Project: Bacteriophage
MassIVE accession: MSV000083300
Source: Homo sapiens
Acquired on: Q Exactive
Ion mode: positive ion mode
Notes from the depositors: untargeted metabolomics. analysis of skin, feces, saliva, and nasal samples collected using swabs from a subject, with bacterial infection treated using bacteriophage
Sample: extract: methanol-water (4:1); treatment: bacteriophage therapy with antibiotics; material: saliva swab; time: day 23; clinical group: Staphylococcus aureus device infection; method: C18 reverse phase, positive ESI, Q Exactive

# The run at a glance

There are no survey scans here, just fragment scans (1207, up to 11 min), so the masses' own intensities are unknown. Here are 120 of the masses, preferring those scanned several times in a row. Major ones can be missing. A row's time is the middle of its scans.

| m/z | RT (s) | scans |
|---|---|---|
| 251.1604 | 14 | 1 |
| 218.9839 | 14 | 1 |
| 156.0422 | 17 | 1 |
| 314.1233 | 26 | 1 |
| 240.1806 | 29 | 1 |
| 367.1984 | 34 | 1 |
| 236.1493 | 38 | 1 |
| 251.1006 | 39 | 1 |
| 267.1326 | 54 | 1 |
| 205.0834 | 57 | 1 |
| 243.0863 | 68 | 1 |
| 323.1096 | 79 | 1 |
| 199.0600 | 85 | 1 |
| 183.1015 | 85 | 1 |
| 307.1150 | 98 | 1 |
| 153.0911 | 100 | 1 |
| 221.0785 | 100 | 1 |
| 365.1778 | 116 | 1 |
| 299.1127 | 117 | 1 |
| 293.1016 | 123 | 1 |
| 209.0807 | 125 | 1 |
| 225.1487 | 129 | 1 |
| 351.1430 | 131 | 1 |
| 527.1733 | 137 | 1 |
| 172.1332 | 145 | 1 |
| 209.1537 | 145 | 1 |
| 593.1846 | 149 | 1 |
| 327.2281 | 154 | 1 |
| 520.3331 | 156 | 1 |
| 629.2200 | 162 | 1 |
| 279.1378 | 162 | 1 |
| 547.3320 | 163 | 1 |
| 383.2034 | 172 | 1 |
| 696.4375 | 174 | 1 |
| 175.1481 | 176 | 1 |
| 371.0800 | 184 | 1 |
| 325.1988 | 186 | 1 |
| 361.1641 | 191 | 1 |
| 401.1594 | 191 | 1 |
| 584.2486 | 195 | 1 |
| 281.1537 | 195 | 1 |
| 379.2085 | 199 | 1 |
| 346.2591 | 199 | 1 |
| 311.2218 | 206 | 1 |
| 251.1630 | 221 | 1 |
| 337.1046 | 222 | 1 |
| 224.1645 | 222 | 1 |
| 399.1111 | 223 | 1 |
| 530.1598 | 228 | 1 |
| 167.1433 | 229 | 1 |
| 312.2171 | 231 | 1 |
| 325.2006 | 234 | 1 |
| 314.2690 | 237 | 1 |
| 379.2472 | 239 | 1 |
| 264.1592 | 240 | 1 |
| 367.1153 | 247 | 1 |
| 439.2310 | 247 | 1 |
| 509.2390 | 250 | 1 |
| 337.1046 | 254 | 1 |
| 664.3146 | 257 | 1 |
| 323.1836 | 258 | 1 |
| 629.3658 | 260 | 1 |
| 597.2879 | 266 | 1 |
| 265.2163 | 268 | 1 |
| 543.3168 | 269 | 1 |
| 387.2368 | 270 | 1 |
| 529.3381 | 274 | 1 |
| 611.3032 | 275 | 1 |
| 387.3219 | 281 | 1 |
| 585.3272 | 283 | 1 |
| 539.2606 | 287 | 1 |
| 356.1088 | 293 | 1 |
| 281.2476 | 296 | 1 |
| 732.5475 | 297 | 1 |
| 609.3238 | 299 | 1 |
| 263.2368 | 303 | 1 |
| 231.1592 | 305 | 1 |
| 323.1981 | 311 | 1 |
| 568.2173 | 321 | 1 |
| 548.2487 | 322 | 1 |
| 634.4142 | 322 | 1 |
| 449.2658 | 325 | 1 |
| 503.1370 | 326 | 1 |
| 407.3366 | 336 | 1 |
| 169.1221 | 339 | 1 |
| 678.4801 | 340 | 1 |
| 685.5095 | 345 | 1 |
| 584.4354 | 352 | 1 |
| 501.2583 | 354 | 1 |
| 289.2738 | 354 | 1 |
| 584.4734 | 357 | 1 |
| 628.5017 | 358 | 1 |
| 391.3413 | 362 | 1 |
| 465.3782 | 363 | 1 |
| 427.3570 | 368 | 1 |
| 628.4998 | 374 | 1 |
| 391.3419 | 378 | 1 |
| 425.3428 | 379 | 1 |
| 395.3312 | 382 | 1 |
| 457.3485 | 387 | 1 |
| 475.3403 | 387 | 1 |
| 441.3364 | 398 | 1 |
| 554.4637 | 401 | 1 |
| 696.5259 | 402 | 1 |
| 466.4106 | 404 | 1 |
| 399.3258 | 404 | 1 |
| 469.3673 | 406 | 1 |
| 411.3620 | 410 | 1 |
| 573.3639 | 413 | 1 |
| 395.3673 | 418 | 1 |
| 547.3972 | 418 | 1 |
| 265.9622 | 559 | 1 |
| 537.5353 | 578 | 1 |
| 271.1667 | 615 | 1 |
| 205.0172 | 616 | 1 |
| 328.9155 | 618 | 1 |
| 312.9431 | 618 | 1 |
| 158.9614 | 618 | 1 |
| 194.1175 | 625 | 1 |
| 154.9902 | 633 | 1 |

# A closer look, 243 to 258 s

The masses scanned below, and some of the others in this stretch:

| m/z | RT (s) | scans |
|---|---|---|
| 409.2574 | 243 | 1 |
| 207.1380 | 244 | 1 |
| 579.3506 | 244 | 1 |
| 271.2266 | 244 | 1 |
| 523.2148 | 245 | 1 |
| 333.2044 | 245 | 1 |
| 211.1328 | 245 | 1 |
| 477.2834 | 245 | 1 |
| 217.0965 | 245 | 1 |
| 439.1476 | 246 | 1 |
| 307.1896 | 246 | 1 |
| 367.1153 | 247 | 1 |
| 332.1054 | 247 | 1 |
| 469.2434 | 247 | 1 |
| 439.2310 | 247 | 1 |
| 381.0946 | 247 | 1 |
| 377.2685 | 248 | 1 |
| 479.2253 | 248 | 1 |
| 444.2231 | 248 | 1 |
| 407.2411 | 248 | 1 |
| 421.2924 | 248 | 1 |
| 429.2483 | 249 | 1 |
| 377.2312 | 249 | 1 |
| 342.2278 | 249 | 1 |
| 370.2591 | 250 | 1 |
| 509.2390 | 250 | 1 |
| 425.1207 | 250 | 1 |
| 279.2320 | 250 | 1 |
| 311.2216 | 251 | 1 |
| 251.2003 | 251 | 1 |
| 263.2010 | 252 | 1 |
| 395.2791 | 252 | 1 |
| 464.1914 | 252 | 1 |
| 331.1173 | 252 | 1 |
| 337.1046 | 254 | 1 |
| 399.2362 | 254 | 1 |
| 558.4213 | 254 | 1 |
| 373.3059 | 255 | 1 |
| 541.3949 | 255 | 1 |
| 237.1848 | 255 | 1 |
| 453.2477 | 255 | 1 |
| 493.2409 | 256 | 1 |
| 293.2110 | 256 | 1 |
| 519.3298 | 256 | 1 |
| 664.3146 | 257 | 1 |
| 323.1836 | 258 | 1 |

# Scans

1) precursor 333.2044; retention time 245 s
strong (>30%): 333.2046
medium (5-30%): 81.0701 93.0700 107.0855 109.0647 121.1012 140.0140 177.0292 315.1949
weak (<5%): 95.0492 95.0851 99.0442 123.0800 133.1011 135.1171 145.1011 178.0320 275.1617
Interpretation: Best ion formula, uncertain: C18H30NaO4+. Another ion of the same compound would help confirm this.
Annotated peaks: 81.0701 = C6H9+; 93.0700 = C7H9+; 95.0492 = C6H7O+; 95.0851 = C7H11+; 99.0442 = C5H7O2+; 107.0855 = C8H11+; 109.0647 = C7H9O+; 121.1012 = C9H13+; 123.0800 = C8H11O+; 133.1011 = C10H13+; 135.1171 = C10H15+; 145.1011 = C11H13+; 275.1617 = C15H24NaO3+ (C3H6O lost); 333.2046 = precursor

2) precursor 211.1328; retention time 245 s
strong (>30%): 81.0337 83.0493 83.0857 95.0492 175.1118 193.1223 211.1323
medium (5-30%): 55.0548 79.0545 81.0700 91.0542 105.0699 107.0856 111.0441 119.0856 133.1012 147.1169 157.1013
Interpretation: Composition C12H19O3+; not identified further.
Annotated peaks: 55.0548 = C4H7+; 79.0545 = C6H7+; 81.0337 = C5H5O+; 81.0700 = C6H9+; 83.0493 = C5H7O+; 83.0857 = C6H11+; 91.0542 = C7H7+; 95.0492 = C6H7O+; 105.0699 = C8H9+; 107.0856 = C8H11+; 111.0441 = C6H7O2+; 119.0856 = C9H11+ (C3H8O3 lost); 133.1012 = C10H13+ (C2H6O3 lost); 147.1169 = C11H15+ (CH2O2 + H2O lost); 157.1013 = C12H13+ (3 H2O lost); 175.1118 = C12H15O+ (2 H2O lost); 193.1223 = C12H17O2+ (H2O lost); 211.1323 = precursor

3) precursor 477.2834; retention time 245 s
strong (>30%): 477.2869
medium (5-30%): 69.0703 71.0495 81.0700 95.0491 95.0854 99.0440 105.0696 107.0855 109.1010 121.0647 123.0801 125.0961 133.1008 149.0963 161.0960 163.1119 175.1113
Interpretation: Best ion formula, uncertain: C27H41O7+. A better scan would help confirm this.
Annotated peaks: 69.0703 = C5H9+; 71.0495 = C4H7O+; 81.0700 = C6H9+; 95.0491 = C6H7O+; 95.0854 = C7H11+; 99.0440 = C5H7O2+; 105.0696 = C8H9+; 107.0855 = C8H11+; 109.1010 = C8H13+; 121.0647 = C8H9O+; 123.0801 = C8H11O+; 125.0961 = C8H13O+; 133.1008 = C10H13+; 149.0963 = C10H13O+; 161.0960 = C11H13O+; 163.1119 = C11H15O+; 175.1113 = C12H15O+; 477.2869 = precursor

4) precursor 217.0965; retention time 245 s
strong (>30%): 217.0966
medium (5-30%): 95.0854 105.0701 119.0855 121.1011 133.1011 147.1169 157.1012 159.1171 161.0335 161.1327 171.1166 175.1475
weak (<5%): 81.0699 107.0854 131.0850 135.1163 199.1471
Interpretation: Neutral losses: C4H8 to 161.0335. Small ions: 135.1163 C10H15+, 133.1011 C10H13+, 131.0850 C10H11+, 121.1011 C9H13+, 119.0855 C9H11+, 107.0854 C8H11+, 105.0701 C8H9+, 95.0854 C7H11+, 81.0699 C6H9+. Formula: undetermined. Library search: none.

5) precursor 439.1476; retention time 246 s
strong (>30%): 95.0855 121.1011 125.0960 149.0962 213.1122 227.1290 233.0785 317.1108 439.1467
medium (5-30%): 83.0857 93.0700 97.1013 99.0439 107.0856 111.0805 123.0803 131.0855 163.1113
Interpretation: Likely formula C21H24N2O7 ([M+Na]+, ion C21H24N2NaO7+). A better scan would help confirm this.
Annotated peaks: 83.0857 = C6H11+; 93.0700 = C7H9+; 95.0855 = C7H11+; 97.1013 = C7H13+; 99.0439 = C5H7O2+; 107.0856 = C8H11+; 111.0805 = C7H11O+; 121.1011 = C9H13+; 123.0803 = C8H11O+; 125.0960 = C8H13O+; 131.0855 = C10H11+; 149.0962 = C10H13O+; 163.1113 = C11H15O+; 213.1122 = C11H17O4+; 227.1290 = C13H18NNaO+•; 233.0785 = C11H14NaO4+; 317.1108 = C14H18N2NaO5+; 439.1467 = precursor

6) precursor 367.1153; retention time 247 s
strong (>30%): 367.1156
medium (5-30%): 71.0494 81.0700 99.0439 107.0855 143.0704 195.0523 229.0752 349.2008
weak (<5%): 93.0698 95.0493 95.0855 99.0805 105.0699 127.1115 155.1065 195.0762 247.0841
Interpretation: Small ions: 155.1065 C9H15O2+, 143.0704 C7H11O3+, 127.1115 C8H15O+, 107.0855 C8H11+, 105.0699 C8H9+, 99.0805 C6H11O+, 99.0439 C5H7O2+, 95.0855 C7H11+, 95.0493 C6H7O+, 93.0698 C7H9+, 81.0700 C6H9+, 71.0494 C4H7O+. Formula: undetermined. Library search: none.

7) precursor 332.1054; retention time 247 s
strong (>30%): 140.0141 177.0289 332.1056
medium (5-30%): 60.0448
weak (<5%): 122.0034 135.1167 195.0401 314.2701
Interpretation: Best ion formula, uncertain: C12H24NNaO4PS+.
Annotated peaks: 60.0448 = C2H6NO+; 122.0034 = C4H5NNaS+; 177.0289 = C4H11NaO4P+; 332.1056 = precursor

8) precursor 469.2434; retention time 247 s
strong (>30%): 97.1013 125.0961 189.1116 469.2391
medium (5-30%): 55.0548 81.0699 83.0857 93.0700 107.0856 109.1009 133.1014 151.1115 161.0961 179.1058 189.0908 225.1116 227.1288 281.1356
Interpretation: Small ions: 151.1115 C10H15O+, 133.1014 C10H13+, 125.0961 C8H13O+, 109.1009 C8H13+, 107.0856 C8H11+, 97.1013 C7H13+, 93.0700 C7H9+, 83.0857 C6H11+, 81.0699 C6H9+, 55.0548 C4H7+. Formula: undetermined. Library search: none.

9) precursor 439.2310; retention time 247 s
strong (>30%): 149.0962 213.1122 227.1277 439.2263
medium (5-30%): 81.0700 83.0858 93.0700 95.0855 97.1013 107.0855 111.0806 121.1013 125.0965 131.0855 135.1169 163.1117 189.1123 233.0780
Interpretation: Small ions: 163.1117 C11H15O+, 149.0962 C10H13O+, 135.1169 C10H15+, 131.0855 C10H11+, 125.0965 C8H13O+, 121.1013 C9H13+, 111.0806 C7H11O+, 107.0855 C8H11+, 97.1013 C7H13+, 95.0855 C7H11+, 93.0700 C7H9+, 83.0858 C6H11+, 81.0700 C6H9+. Candidate ion formulas, none certain: C23H35O8+ 0.18. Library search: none.

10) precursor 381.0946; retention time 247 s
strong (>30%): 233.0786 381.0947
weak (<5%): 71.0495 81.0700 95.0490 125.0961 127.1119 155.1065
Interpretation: Best ion formula, uncertain: C19H18NaO7+. A better scan would help confirm this.
Annotated peaks: 233.0786 = C11H14NaO4+; 381.0947 = precursor

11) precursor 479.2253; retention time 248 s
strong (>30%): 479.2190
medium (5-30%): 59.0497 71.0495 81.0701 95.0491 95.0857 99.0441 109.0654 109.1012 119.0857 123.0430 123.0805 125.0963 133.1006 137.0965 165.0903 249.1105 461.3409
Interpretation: Small ions: 137.0965 C9H13O+, 125.0963 C8H13O+, 123.0805 C8H11O+, 119.0857 C9H11+, 109.1012 C8H13+, 109.0654 C7H9O+, 99.0441 C5H7O2+, 95.0857 C7H11+, 95.0491 C6H7O+, 81.0701 C6H9+, 71.0495 C4H7O+, 59.0497 C3H7O+. Formula: undetermined. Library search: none.

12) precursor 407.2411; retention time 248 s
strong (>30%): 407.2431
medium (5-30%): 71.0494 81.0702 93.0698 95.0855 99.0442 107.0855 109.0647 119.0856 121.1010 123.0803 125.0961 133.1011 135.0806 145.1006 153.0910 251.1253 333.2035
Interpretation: Small ions: 135.0806 C9H11O+, 133.1011 C10H13+, 125.0961 C8H13O+, 123.0803 C8H11O+, 121.1010 C9H13+, 119.0856 C9H11+, 109.0647 C7H9O+, 107.0855 C8H11+, 99.0442 C5H7O2+, 95.0855 C7H11+, 93.0698 C7H9+, 81.0702 C6H9+, 71.0494 C4H7O+. Candidate ion formulas, none certain: C21H36NaO6+ 0.23. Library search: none.

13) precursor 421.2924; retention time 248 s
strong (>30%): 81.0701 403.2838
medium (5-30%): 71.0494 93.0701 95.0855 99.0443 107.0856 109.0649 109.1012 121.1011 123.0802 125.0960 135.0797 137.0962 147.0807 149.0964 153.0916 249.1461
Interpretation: Small ions: 153.0916 C9H13O2+, 149.0964 C10H13O+, 137.0962 C9H13O+, 125.0960 C8H13O+, 123.0802 C8H11O+, 121.1011 C9H13+, 109.1012 C8H13+, 109.0649 C7H9O+, 107.0856 C8H11+, 99.0443 C5H7O2+, 95.0855 C7H11+, 93.0701 C7H9+, 81.0701 C6H9+, 71.0494 C4H7O+. Formula: undetermined. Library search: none.

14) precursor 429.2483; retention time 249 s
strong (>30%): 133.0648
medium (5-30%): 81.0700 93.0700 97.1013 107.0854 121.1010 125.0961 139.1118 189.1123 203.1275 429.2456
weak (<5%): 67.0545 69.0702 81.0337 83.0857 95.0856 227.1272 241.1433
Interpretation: Best ion formula, uncertain: C22H37O8+. Another ion of the same compound would help confirm this.
Annotated peaks: 81.0700 = C6H9+; 83.0857 = C6H11+; 93.0700 = C7H9+; 97.1013 = C7H13+; 107.0854 = C8H11+; 121.1010 = C9H13+; 125.0961 = C8H13O+; 133.0648 = C9H9O+; 139.1118 = C9H15O+; 189.1123 = C9H17O4+; 203.1275 = C10H19O4+; 429.2456 = precursor

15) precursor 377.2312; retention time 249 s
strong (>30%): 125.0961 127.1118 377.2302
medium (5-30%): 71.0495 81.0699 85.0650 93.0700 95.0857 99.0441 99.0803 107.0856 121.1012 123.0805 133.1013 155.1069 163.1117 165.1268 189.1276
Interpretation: Candidate ion formulas, none certain: C22H33O5+ 0.88. Under C22H33O5+: fragments: 189.1276 C13H17O+, 165.1268 C11H17O+, 163.1117 C11H15O+, 155.1069 C9H15O2+, 133.1013 C10H13+, 127.1118 C8H15O+, 125.0961 C8H13O+, 123.0805 C8H11O+, 121.1012 C9H13+, 107.0856 C8H11+, 99.0803 C6H11O+, 99.0441 C5H7O2+, 95.0857 C7H11+, 93.0700 C7H9+, 85.0650 C5H9O+, 81.0699 C6H9+, 71.0495 C4H7O+. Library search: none. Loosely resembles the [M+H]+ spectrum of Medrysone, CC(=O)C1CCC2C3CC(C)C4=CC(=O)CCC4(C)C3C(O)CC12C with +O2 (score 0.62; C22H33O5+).

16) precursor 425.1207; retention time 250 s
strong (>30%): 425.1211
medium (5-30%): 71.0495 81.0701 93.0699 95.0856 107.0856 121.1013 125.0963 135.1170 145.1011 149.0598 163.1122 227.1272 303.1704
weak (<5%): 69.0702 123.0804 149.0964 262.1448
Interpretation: Candidate ion formulas, none certain: C16H26O11P+ 0.53; C21H22NaO8+ 0.35. If right, neutral C16H25O11P, [M+H]+. Under C16H26O11P+: fragment formulas: 227.1272 C12H19O4+, 163.1122 C11H15O+, 149.0964 C10H13O+, 149.0598 C9H9O2+, 145.1011 C11H13+, 135.1170 C10H15+, 125.0963 C8H13O+, 123.0804 C8H11O+, 121.1013 C9H13+, 107.0856 C8H11+, 95.0856 C7H11+, 93.0699 C7H9+, 81.0701 C6H9+, 71.0495 C4H7O+, 69.0702 C5H9+. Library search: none.

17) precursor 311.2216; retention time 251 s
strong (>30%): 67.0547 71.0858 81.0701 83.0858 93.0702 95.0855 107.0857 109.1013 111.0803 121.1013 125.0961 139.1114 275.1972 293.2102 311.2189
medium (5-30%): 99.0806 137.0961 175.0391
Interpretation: C18H32O5, [M+H-H2O]+: FA 18:2;O3 or an isomer (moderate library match).
Annotated peaks: 67.0547 = C5H7+; 81.0701 = C6H9+; 83.0858 = C6H11+; 93.0702 = C7H9+; 95.0855 = C7H11+; 107.0857 = C8H11+; 109.1013 = C8H13+; 111.0803 = C7H11O+; 121.1013 = C9H13+; 125.0961 = C8H13O+; 137.0961 = C9H13O+; 293.2102 = C18H29O3+ (H2O lost); 311.2189 = precursor

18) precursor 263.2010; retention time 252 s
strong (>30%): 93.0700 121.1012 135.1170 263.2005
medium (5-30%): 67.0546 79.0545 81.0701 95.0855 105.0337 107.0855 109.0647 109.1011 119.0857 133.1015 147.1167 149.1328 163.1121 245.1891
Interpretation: A weak lead: FA 17:3;O, C17H28O3, [M+H-H2O]+.
Annotated peaks: 67.0546 = C5H7+; 79.0545 = C6H7+; 81.0701 = C6H9+; 93.0700 = C7H9+; 95.0855 = C7H11+; 105.0337 = C7H5O+; 107.0855 = C8H11+; 109.0647 = C7H9O+; 109.1011 = C8H13+; 119.0857 = C9H11+; 121.1012 = C9H13+; 133.1015 = C10H13+; 135.1170 = C10H15+; 147.1167 = C11H15+; 149.1328 = C11H17+; 163.1121 = C11H15O+; 263.2005 = precursor

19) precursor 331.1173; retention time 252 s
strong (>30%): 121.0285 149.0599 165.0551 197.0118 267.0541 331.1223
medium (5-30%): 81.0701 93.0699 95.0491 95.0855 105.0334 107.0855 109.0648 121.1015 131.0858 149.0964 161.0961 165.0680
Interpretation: Best ion formula, uncertain: C18H19O6+.
Chance of each structure for C18H18O6 [M+H]+: 15% (4-methoxycarbonylphenyl)methyl 3,4-dimethoxybenzoate, COC(=O)c1ccc(COC(=O)c2ccc(OC)c(OC)c2)cc1; 4% (4-methoxycarbonylphenyl)methyl 2,6-dimethoxybenzoate, COC(=O)c1ccc(COC(=O)c2c(OC)cccc2OC)cc1; 3% (3-acetyloxyphenyl)methyl 2,6-dimethoxybenzoate, COc1cccc(OC)c1C(=O)OCc1cccc(OC(C)=O)c1; 3% (3-methoxycarbonylphenyl)methyl 2,6-dimethoxybenzoate, COC(=O)c1cccc(COC(=O)c2c(OC)cccc2OC)c1; 75% not listed
Annotated peaks: 81.0701 = C6H9+; 93.0699 = C7H9+; 95.0491 = C6H7O+; 95.0855 = C7H11+; 105.0334 = C7H5O+; 107.0855 = C8H11+; 109.0648 = C7H9O+; 121.0285 = C7H5O2+; 121.1015 = C9H13+; 131.0858 = C10H11+; 149.0599 = C9H9O2+; 149.0964 = C10H13O+; 161.0961 = C11H13O+; 165.0551 = C9H9O3+

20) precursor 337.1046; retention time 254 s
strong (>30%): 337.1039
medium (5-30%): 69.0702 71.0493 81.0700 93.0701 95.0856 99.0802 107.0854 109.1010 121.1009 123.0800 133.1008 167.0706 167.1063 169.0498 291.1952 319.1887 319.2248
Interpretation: Best ion formula, uncertain: C18H18NaO5+. A better scan would help confirm this.
Annotated peaks: 69.0702 = C5H9+; 71.0493 = C4H7O+; 81.0700 = C6H9+; 93.0701 = C7H9+; 95.0856 = C7H11+; 99.0802 = C6H11O+; 107.0854 = C8H11+; 109.1010 = C8H13+; 121.1009 = C9H13+; 123.0800 = C8H11O+; 133.1008 = C10H13+; 167.0706 = C9H11O3+; 167.1063 = C10H15O2+; 169.0498 = C8H9O4+; 337.1039 = precursor

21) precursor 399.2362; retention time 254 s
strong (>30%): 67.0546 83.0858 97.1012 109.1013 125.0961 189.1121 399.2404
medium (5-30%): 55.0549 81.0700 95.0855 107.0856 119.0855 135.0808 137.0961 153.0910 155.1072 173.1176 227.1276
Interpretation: Small ions: 173.1176 C9H17O3+, 155.1072 C9H15O2+, 137.0961 C9H13O+, 135.0808 C9H11O+, 125.0961 C8H13O+, 119.0855 C9H11+, 109.1013 C8H13+, 107.0856 C8H11+, 97.1012 C7H13+, 95.0855 C7H11+, 83.0858 C6H11+, 81.0700 C6H9+, 67.0546 C5H7+. Candidate ion formulas, none certain: C21H35O7+ 0.34. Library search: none. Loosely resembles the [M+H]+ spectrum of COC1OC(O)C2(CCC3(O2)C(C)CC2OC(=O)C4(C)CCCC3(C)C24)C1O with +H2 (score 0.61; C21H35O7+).

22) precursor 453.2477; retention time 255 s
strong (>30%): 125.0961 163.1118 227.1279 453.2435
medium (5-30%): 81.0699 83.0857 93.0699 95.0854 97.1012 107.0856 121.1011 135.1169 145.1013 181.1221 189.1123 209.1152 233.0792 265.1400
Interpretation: The ion at 227.1279 would be the monomer if this is a proton-bound dimer. Small ions: 163.1118 C11H15O+, 145.1013 C11H13+, 135.1169 C10H15+, 125.0961 C8H13O+, 121.1011 C9H13+, 107.0856 C8H11+, 97.1012 C7H13+, 95.0854 C7H11+, 93.0699 C7H9+, 83.0857 C6H11+, 81.0699 C6H9+. Formula: undetermined. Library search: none.

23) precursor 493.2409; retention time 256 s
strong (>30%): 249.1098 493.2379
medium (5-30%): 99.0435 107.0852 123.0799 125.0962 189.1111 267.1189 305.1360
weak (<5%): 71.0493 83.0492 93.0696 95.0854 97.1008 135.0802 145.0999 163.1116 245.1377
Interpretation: Small ions: 163.1116 C11H15O+, 135.0802 C9H11O+, 125.0962 C8H13O+, 107.0852 C8H11+, 97.1008 C7H13+, 95.0854 C7H11+, 93.0696 C7H9+, 71.0493 C4H7O+. Formula: undetermined. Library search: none.

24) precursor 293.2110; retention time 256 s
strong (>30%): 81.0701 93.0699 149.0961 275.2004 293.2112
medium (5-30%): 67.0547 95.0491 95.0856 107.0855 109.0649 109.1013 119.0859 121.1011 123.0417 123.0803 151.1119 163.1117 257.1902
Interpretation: Composition C18H29O3+; not identified further. Class: Fatty Acyls.
Annotated peaks: 67.0547 = C5H7+; 81.0701 = C6H9+; 93.0699 = C7H9+; 95.0491 = C6H7O+; 95.0856 = C7H11+; 107.0855 = C8H11+; 109.0649 = C7H9O+; 109.1013 = C8H13+; 119.0859 = C9H11+; 121.1011 = C9H13+; 123.0803 = C8H11O+; 149.0961 = C10H13O+; 151.1119 = C10H15O+; 163.1117 = C11H15O+; 257.1902 = C18H25O+ (2 H2O lost); 275.2004 = C18H27O2+ (H2O lost); 293.2112 = precursor

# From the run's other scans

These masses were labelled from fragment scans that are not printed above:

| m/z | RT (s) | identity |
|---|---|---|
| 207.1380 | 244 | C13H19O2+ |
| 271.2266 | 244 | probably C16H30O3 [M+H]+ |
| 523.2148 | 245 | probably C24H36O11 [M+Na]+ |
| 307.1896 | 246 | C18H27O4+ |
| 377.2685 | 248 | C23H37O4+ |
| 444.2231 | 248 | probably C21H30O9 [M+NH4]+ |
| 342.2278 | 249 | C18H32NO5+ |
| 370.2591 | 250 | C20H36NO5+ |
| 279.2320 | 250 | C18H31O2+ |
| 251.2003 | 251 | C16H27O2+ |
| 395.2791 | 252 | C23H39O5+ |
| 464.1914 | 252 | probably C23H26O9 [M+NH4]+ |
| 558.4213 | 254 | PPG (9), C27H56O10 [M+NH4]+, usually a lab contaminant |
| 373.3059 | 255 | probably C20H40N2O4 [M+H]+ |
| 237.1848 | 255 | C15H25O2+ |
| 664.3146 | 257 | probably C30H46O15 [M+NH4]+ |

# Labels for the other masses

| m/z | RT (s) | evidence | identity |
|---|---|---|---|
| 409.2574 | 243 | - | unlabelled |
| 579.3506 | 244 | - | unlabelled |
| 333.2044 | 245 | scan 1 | tentatively C18H30NaO4+ |
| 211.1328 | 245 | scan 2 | C12H19O3+ |
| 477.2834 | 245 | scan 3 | tentatively C27H41O7+ |
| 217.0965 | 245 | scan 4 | unlabelled |
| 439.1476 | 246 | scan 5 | probably C21H24N2O7 [M+Na]+ |
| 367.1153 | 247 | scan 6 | unlabelled |
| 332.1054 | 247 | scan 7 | tentatively C12H24NNaO4PS+ |
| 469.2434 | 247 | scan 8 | unlabelled |
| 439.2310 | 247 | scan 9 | unlabelled |
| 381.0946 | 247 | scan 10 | tentatively C19H18NaO7+ |
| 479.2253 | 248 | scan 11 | unlabelled |
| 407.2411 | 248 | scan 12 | unlabelled |
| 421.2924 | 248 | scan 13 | unlabelled |
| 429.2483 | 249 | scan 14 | tentatively C22H37O8+ |
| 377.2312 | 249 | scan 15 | unlabelled |
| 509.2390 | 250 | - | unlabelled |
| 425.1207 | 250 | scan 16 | unlabelled |
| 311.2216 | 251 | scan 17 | tentatively FA 18:2;O3 or an isomer, C18H32O5 [M+H-H2O]+ |
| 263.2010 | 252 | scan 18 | tentatively FA 17:3;O, C17H28O3 [M+H-H2O]+ |
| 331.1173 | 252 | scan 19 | tentatively C18H19O6+ |
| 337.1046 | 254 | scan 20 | tentatively C18H18NaO5+ |
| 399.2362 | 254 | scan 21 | unlabelled |
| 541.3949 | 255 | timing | probably [M+H]+ of the molecule that gives 558.4213 (PPG (9)), usually a lab contaminant |
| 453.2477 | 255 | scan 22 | unlabelled |
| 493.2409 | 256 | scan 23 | unlabelled |
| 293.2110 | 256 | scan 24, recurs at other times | C18H29O3+ (perhaps background, or a peak's tail) |
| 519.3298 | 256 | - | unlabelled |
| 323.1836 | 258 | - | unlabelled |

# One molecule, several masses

- At 254 s, 2 masses probably come from one molecule, PPG (9) (C27H56O10), usually a lab contaminant: 558.4213 [M+NH4]+ and 541.3949 [M+H]+.